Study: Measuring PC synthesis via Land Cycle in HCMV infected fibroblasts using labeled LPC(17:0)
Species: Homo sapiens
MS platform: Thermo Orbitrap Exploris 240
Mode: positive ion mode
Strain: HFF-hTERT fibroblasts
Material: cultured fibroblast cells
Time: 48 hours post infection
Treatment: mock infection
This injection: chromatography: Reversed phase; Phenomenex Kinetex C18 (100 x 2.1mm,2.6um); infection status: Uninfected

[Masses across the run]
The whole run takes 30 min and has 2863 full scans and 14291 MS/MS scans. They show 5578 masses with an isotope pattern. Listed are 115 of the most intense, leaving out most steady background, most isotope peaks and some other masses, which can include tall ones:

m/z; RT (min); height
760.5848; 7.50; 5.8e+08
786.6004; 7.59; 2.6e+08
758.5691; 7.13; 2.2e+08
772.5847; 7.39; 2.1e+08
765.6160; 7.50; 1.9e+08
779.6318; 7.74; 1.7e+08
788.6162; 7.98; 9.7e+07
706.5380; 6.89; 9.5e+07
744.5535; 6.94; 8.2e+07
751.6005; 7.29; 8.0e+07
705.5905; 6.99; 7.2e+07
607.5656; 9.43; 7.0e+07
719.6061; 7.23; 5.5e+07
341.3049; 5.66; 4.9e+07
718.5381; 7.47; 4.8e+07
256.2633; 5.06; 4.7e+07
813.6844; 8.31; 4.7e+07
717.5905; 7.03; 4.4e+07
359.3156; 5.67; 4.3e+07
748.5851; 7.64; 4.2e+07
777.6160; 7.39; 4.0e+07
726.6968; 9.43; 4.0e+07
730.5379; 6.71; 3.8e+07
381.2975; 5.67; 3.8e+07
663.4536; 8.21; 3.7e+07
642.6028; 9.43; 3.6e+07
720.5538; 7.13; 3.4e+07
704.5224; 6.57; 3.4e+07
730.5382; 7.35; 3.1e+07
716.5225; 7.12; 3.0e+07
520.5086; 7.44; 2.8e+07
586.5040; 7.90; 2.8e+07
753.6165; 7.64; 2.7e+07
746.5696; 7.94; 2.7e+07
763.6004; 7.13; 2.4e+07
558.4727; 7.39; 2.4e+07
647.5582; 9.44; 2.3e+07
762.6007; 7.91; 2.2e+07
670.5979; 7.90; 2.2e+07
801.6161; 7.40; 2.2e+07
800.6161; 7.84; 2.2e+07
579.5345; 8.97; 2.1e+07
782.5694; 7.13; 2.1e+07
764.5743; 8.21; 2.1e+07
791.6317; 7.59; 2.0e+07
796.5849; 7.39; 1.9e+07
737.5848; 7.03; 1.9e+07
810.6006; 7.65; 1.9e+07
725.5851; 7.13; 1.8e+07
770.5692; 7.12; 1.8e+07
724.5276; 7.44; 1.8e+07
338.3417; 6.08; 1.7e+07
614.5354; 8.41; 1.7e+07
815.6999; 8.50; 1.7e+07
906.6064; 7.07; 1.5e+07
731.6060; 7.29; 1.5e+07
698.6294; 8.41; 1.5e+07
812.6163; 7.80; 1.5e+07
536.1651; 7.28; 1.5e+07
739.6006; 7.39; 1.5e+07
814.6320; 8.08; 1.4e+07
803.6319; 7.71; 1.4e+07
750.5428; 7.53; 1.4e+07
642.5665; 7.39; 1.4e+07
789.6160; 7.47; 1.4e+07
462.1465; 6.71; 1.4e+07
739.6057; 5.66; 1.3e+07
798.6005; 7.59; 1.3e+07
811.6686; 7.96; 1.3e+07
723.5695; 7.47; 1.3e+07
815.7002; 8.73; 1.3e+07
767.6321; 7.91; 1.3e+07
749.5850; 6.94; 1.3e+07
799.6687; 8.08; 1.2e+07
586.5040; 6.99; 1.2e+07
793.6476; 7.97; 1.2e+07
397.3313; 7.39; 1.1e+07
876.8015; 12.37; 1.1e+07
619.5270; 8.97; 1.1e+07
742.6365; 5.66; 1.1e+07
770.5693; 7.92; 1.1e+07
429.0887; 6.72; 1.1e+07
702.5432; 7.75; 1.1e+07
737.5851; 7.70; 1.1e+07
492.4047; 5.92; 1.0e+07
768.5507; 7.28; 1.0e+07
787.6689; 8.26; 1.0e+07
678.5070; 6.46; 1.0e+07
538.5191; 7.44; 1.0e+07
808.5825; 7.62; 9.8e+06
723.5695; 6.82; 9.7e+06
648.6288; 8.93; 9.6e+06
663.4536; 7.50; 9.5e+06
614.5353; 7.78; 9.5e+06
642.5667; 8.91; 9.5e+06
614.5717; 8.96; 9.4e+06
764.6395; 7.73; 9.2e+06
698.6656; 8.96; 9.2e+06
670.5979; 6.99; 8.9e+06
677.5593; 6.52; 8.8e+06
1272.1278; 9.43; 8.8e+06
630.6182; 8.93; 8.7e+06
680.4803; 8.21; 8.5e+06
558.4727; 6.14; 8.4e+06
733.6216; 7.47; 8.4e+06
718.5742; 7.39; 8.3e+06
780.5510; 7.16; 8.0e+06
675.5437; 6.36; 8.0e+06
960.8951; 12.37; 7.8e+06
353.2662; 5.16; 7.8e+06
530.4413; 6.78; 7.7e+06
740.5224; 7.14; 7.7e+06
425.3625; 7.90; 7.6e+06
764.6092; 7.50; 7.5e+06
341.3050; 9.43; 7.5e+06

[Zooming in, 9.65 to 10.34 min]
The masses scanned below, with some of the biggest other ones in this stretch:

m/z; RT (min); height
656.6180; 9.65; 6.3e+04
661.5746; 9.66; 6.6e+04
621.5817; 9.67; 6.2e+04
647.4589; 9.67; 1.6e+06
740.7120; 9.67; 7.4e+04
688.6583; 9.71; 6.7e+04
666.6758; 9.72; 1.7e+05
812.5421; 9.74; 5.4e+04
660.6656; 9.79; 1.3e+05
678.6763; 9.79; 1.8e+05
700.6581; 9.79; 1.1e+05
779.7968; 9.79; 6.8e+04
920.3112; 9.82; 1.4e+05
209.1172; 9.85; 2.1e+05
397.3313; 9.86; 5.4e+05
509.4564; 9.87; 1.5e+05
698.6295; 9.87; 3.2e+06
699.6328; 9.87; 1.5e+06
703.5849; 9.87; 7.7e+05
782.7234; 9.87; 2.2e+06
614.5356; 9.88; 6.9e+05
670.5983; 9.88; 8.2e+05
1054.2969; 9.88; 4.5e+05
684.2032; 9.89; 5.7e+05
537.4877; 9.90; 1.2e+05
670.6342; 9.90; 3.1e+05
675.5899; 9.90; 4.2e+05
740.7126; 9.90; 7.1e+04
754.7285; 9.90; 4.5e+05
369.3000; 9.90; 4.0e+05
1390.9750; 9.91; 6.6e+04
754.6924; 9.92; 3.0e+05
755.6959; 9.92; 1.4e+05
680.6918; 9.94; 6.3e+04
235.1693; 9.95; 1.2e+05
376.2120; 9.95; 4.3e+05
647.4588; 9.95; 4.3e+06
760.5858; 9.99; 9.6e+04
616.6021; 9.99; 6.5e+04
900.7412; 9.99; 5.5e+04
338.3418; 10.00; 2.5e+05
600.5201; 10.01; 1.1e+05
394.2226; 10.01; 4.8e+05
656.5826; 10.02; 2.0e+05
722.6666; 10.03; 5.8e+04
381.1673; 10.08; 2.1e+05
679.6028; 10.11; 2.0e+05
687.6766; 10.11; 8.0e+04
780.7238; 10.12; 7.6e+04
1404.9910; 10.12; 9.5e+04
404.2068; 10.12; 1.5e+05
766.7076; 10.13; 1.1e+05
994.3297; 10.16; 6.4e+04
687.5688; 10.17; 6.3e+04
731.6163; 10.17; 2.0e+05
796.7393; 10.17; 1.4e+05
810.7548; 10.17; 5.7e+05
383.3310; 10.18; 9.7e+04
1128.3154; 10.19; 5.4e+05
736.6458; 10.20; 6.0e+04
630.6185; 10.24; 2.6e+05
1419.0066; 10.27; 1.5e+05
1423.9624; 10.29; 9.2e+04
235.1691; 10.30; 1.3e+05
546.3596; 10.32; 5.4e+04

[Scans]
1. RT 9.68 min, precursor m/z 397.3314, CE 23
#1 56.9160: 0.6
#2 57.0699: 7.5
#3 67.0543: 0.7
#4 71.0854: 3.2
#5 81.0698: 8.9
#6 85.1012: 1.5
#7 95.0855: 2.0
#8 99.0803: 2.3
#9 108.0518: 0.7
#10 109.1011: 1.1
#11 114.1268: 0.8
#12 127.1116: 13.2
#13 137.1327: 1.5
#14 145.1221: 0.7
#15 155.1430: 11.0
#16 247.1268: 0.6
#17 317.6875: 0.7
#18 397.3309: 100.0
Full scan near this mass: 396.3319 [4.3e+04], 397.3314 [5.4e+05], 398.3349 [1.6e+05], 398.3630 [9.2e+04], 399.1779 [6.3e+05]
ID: The ion is C24H45O4+. Class: Fatty Acyls.
Peak formulas, by exact mass: 397.3309 = precursor; 155.1430 = C10H19O+; 145.1221 = C8H17O2+; 137.1327 = C10H17+; 127.1116 = C8H15O+; 109.1011 = C8H13+; 99.0803 = C6H11O+; 95.0855 = C7H11+; 85.1012 = C6H13+; 81.0698 = C6H9+; 71.0854 = C5H11+; 67.0543 = C5H7+; 57.0699 = C4H9+

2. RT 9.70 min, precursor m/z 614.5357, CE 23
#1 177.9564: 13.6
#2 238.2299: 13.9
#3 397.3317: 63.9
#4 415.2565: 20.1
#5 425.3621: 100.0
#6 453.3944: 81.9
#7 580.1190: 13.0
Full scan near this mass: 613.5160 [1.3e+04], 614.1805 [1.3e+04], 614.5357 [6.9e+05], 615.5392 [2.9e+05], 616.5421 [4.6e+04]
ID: Ion C36H72NO6+, likely [M+NH4]+ of C36H68O6; structure open. Class: Glycerolipids.
Peak formulas, by exact mass: 453.3944 = C28H53O4+; 425.3621 = C26H49O4+; 397.3317 = C24H45O4+

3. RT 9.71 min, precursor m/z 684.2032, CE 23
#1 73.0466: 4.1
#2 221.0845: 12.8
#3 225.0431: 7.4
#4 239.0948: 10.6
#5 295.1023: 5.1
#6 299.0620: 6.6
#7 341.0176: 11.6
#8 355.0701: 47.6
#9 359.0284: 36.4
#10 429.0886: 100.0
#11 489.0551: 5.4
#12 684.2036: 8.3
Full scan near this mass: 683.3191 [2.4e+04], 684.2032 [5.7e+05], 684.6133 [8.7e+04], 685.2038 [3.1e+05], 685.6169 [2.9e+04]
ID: Reads as siloxane background ion.

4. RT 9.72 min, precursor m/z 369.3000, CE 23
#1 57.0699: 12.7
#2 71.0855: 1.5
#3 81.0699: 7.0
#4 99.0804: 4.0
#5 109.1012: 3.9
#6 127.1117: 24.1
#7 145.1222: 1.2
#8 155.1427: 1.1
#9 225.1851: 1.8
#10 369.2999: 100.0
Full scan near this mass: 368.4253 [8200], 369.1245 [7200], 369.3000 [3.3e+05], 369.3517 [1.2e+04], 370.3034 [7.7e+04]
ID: The ion is C22H41O4+. Class: Fatty Acyls. May be an in-source fragment.
Peak formulas, by exact mass: 369.2999 = precursor; 225.1851 = C14H25O2+; 155.1427 = C10H19O+; 145.1222 = C8H17O2+; 127.1117 = C8H15O+; 109.1012 = C8H13+; 99.0804 = C6H11O+; 81.0699 = C6H9+; 71.0855 = C5H11+; 57.0699 = C4H9+

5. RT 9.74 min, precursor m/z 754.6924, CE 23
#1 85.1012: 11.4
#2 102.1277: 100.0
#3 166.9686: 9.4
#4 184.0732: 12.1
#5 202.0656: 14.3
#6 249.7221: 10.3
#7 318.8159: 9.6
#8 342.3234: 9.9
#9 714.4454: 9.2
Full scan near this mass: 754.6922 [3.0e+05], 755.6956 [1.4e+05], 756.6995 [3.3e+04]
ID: The ion is C46H92NO6+.
Peak formulas, by exact mass: 85.1012 = C6H13+

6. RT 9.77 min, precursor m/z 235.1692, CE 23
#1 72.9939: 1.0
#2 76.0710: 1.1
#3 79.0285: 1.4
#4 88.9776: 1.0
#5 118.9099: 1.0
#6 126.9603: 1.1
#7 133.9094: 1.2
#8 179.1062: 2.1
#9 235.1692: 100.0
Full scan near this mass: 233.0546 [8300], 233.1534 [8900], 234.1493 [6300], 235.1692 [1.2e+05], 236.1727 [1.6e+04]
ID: Ion C15H23O2+, likely [M+H]+ of C15H22O2; structure open.

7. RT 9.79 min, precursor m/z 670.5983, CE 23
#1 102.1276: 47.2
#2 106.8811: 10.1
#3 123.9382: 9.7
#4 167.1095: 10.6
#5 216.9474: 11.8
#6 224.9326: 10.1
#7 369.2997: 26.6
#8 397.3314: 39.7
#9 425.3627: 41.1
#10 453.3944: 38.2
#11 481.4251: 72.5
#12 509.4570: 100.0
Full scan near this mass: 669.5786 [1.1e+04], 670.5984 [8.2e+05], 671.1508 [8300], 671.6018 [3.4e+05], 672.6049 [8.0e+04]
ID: The ion is C40H80NO6+. Class: Glycerolipids.
Peak formulas, by exact mass: 509.4570 = C32H61O4+; 481.4251 = C30H57O4+; 453.3944 = C28H53O4+; 425.3627 = C26H49O4+; 397.3314 = C24H45O4+; 369.2997 = C22H41O4+

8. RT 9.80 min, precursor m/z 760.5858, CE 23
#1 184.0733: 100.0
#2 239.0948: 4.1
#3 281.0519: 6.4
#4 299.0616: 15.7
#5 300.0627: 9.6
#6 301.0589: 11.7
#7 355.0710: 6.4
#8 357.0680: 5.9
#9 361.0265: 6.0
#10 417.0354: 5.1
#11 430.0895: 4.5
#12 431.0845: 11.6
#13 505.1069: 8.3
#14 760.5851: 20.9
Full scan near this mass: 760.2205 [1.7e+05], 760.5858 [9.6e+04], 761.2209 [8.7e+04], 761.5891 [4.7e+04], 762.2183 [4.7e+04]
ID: Ion C42H83NO8P+, likely [M+H]+ of C42H82NO8P; structure open.
Peak formulas, by exact mass: 760.5851 = precursor; 184.0733 = C5H15NO4P+

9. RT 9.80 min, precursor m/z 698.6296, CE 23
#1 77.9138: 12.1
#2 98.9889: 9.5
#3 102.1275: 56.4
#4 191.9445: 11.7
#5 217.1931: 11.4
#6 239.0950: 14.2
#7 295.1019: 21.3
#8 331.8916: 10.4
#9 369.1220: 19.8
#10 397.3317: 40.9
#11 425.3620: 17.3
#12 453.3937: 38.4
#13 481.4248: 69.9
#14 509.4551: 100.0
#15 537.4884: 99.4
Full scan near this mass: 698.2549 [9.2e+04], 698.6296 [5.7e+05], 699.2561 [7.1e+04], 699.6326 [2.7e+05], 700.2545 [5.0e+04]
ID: The ion is C42H84NO6+.
Peak formulas, by exact mass: 537.4884 = C34H65O4+; 509.4551 = C32H61O4+; 481.4248 = C30H57O4+; 453.3937 = C28H53O4+; 425.3620 = C26H49O4+; 397.3317 = C24H45O4+

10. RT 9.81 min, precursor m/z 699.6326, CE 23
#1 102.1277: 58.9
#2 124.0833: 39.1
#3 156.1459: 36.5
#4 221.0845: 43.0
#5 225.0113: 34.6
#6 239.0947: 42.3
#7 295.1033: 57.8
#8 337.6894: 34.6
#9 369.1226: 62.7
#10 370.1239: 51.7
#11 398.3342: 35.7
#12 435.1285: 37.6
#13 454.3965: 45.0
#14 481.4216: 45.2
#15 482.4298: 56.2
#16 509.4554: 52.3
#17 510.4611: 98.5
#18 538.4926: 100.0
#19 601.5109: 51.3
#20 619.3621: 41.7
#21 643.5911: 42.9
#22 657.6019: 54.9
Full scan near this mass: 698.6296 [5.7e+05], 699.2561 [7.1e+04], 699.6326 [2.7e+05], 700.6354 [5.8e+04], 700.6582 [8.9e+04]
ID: The ion is C42H84NO6+. What was isolated is the M+1 isotope of that ion.

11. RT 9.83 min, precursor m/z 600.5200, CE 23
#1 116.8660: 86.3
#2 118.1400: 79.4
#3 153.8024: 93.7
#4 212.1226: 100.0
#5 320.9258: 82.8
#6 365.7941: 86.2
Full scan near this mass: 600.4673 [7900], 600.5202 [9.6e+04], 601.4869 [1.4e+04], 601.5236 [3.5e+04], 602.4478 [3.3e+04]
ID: Reads as inorganic or metal-containing ion.

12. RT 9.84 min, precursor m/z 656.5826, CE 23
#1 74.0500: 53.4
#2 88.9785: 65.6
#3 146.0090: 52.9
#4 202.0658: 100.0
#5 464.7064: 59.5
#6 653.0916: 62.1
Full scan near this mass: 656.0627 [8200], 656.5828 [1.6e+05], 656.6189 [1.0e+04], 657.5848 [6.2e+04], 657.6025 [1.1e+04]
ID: Tentative composition C39H78NO6+. A better scan would help confirm this. Some main peaks are unassigned, so the spectrum may be mixed.

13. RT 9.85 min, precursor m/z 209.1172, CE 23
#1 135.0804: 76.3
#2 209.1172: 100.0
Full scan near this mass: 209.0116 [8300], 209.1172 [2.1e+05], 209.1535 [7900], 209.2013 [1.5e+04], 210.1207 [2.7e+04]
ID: Ion C12H17O3+, likely [M+H]+ of C12H16O3; structure open.
Peak formulas, by exact mass: 209.1172 = precursor; 135.0804 = C9H11O+ (C3H6O2 lost)

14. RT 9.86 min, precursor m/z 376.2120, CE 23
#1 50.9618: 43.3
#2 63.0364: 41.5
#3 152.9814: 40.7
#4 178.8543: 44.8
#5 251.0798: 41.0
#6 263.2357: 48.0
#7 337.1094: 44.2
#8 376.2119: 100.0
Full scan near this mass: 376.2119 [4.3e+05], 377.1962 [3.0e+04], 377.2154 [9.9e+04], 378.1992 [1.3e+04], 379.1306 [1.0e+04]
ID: Tentative composition C21H30NO5+. A better scan would help confirm this. Some main peaks are unassigned, so the spectrum may be mixed.

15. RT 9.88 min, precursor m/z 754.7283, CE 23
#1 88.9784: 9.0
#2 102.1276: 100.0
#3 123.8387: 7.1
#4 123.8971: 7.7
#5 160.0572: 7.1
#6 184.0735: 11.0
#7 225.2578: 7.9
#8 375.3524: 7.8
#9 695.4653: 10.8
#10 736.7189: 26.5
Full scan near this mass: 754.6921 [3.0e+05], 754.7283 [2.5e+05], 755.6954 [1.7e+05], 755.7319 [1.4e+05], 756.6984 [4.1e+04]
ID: Probably Cer 47:0;O4, C47H95NO5, as [M+H]+. The spectrum may be mixed.
Peak formulas, by exact mass: 736.7189 = C47H94NO4+ (H2O lost); 225.2578 = C16H33+; 102.1276 = C6H16N+

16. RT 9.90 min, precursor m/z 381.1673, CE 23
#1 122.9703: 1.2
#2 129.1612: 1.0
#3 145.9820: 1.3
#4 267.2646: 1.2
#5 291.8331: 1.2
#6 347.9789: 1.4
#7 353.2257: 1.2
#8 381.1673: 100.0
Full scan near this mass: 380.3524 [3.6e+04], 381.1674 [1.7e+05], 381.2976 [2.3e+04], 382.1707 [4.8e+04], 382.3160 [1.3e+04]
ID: Tentative composition C21H26NaO5+. Another ion of the same compound would help confirm this.

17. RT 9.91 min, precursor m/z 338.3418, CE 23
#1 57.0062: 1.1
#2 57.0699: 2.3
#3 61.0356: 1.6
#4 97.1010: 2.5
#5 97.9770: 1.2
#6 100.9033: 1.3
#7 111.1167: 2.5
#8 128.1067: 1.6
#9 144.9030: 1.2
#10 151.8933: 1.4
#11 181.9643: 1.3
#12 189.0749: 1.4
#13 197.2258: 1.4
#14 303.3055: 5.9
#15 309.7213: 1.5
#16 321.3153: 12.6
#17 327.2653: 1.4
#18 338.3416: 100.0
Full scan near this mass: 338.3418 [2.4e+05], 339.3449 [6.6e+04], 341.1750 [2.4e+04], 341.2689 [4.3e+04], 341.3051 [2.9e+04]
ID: Ion C22H44NO+, likely [M+H]+ of C22H43NO; structure open.
Peak formulas, by exact mass: 338.3416 = precursor; 321.3153 = C22H41O+ (NH3 lost); 303.3055 = C22H39+ (H2O + NH3 lost); 197.2258 = C14H29+; 128.1067 = C7H14NO+; 111.1167 = C8H15+; 97.1010 = C7H13+; 57.0699 = C4H9+

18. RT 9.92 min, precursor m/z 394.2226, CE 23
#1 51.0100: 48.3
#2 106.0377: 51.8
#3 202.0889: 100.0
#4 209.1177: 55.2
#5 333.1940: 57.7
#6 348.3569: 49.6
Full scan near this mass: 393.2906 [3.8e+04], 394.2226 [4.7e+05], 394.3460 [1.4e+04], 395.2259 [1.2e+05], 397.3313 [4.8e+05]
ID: Tentative composition C21H32NO6+. Another ion of the same compound would help confirm this.

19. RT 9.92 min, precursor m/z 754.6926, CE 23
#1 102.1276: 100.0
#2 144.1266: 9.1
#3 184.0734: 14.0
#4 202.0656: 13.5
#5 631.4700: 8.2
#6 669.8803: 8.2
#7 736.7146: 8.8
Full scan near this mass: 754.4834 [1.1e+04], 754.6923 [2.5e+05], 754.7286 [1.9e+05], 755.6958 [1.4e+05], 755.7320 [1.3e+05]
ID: Tentative composition C46H92NO6+. A better scan would help confirm this.
Peak formulas, by exact mass: 102.1276 = C6H16N+

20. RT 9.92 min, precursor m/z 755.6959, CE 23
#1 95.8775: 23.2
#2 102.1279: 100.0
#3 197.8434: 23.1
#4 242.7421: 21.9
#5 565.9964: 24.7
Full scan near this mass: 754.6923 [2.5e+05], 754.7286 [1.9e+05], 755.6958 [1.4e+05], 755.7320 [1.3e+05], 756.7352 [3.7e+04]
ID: Tentative composition C46H92NO6+. What was isolated is the M+1 isotope of that ion.

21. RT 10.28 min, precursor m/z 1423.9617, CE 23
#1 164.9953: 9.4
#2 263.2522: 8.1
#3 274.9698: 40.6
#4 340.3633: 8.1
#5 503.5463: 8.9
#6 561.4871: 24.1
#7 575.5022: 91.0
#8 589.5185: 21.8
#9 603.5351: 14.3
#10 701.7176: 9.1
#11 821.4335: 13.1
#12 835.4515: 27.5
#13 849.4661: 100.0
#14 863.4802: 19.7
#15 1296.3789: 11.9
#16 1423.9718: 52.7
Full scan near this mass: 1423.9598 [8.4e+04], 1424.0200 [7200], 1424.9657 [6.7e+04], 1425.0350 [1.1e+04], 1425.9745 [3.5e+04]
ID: Tentative composition C77H142NaO17P2+. Another ion of the same compound would help confirm this. Some main peaks are unassigned, so the spectrum may be mixed.

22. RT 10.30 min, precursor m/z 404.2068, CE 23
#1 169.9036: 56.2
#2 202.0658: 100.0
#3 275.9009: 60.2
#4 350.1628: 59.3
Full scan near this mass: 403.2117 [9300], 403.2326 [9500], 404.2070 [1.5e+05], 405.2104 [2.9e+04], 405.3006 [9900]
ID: Tentative composition C22H30NO6+.

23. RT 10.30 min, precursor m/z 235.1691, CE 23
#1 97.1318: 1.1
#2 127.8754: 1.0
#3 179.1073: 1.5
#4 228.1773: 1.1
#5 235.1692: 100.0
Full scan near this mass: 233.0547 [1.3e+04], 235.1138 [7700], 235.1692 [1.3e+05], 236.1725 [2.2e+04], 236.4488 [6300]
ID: Tentative composition C15H23O2+.

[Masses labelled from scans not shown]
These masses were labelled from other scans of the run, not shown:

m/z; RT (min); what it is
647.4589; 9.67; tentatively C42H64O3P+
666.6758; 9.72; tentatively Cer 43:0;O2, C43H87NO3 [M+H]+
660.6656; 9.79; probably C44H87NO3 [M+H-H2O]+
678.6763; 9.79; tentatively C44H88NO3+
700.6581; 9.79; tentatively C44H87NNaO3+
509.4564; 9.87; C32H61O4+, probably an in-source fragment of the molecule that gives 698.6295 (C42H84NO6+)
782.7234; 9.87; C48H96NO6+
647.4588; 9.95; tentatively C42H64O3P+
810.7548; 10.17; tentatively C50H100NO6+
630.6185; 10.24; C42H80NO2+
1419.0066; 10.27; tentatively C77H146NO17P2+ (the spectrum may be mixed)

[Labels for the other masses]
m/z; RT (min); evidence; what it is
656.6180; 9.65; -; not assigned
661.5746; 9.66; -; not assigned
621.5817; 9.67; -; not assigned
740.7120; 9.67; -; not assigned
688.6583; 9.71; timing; probably [M+Na]+ of the molecule that gives 666.6758 (tentatively Cer 43:0;O2)
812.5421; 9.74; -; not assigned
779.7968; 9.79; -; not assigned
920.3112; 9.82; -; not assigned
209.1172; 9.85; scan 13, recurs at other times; probably C12H16O3 [M+H]+ (perhaps background, or a peak's tail)
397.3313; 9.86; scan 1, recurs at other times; C24H45O4+ (perhaps background, or a peak's tail)
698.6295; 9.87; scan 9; C42H84NO6+
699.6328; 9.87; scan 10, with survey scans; probably an isotope peak of 698.6295
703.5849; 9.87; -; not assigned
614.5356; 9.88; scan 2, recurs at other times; probably C36H68O6 [M+NH4]+ (perhaps background, or a peak's tail)
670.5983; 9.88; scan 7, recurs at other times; C40H80NO6+ (perhaps background, or a peak's tail)
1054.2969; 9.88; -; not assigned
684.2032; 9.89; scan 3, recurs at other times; probably a siloxane background ion (perhaps background, or a peak's tail)
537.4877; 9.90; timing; probably an in-source fragment of the molecule that gives 698.6295 (C42H84NO6+)
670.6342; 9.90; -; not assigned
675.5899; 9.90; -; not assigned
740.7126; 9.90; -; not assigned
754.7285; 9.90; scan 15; likely Cer 47:0;O4, C47H95NO5 [M+H]+ (the spectrum may be mixed)
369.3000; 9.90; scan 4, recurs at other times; C22H41O4+ (perhaps background, or a peak's tail)
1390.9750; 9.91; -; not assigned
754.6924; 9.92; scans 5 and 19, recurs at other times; C46H92NO6+ (perhaps background, or a peak's tail)
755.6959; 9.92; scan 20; perhaps an isotope peak of C46H92NO6+
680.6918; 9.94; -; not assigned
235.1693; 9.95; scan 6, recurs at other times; probably C15H22O2 [M+H]+ (perhaps background, or a peak's tail)
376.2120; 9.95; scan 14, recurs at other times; tentatively C21H30NO5+ (the spectrum may be mixed) (perhaps background, or a peak's tail)
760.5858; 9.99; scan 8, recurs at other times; probably C42H82NO8P [M+H]+ (perhaps background, or a peak's tail)
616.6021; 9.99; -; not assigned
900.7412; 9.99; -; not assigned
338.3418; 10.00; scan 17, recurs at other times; probably C22H43NO [M+H]+ (perhaps background, or a peak's tail)
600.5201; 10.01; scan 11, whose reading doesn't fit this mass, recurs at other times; not assigned (perhaps background, or a peak's tail)
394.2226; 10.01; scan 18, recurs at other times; tentatively C21H32NO6+ (perhaps background, or a peak's tail)
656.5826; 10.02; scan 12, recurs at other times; tentatively C39H78NO6+ (the spectrum may be mixed) (perhaps background, or a peak's tail)
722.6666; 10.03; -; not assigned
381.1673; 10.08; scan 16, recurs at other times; tentatively C21H26NaO5+ (perhaps background, or a peak's tail)
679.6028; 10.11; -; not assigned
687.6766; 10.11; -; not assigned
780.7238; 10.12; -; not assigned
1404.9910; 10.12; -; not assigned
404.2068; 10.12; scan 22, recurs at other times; tentatively C22H30NO6+ (perhaps background, or a peak's tail)
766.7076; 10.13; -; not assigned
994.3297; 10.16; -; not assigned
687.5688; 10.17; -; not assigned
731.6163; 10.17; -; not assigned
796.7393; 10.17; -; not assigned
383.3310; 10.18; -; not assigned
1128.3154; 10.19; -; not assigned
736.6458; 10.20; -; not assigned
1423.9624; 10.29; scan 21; tentatively C77H142NaO17P2+ (the spectrum may be mixed)
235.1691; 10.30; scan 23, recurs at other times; tentatively C15H23O2+ (perhaps background, or a peak's tail)
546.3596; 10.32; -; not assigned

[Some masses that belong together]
- At 9.72 min, 2 masses probably come from one molecule, tentatively Cer 43:0;O2 (C43H87NO3): 666.6758 [M+H]+ and 688.6583 [M+Na]+.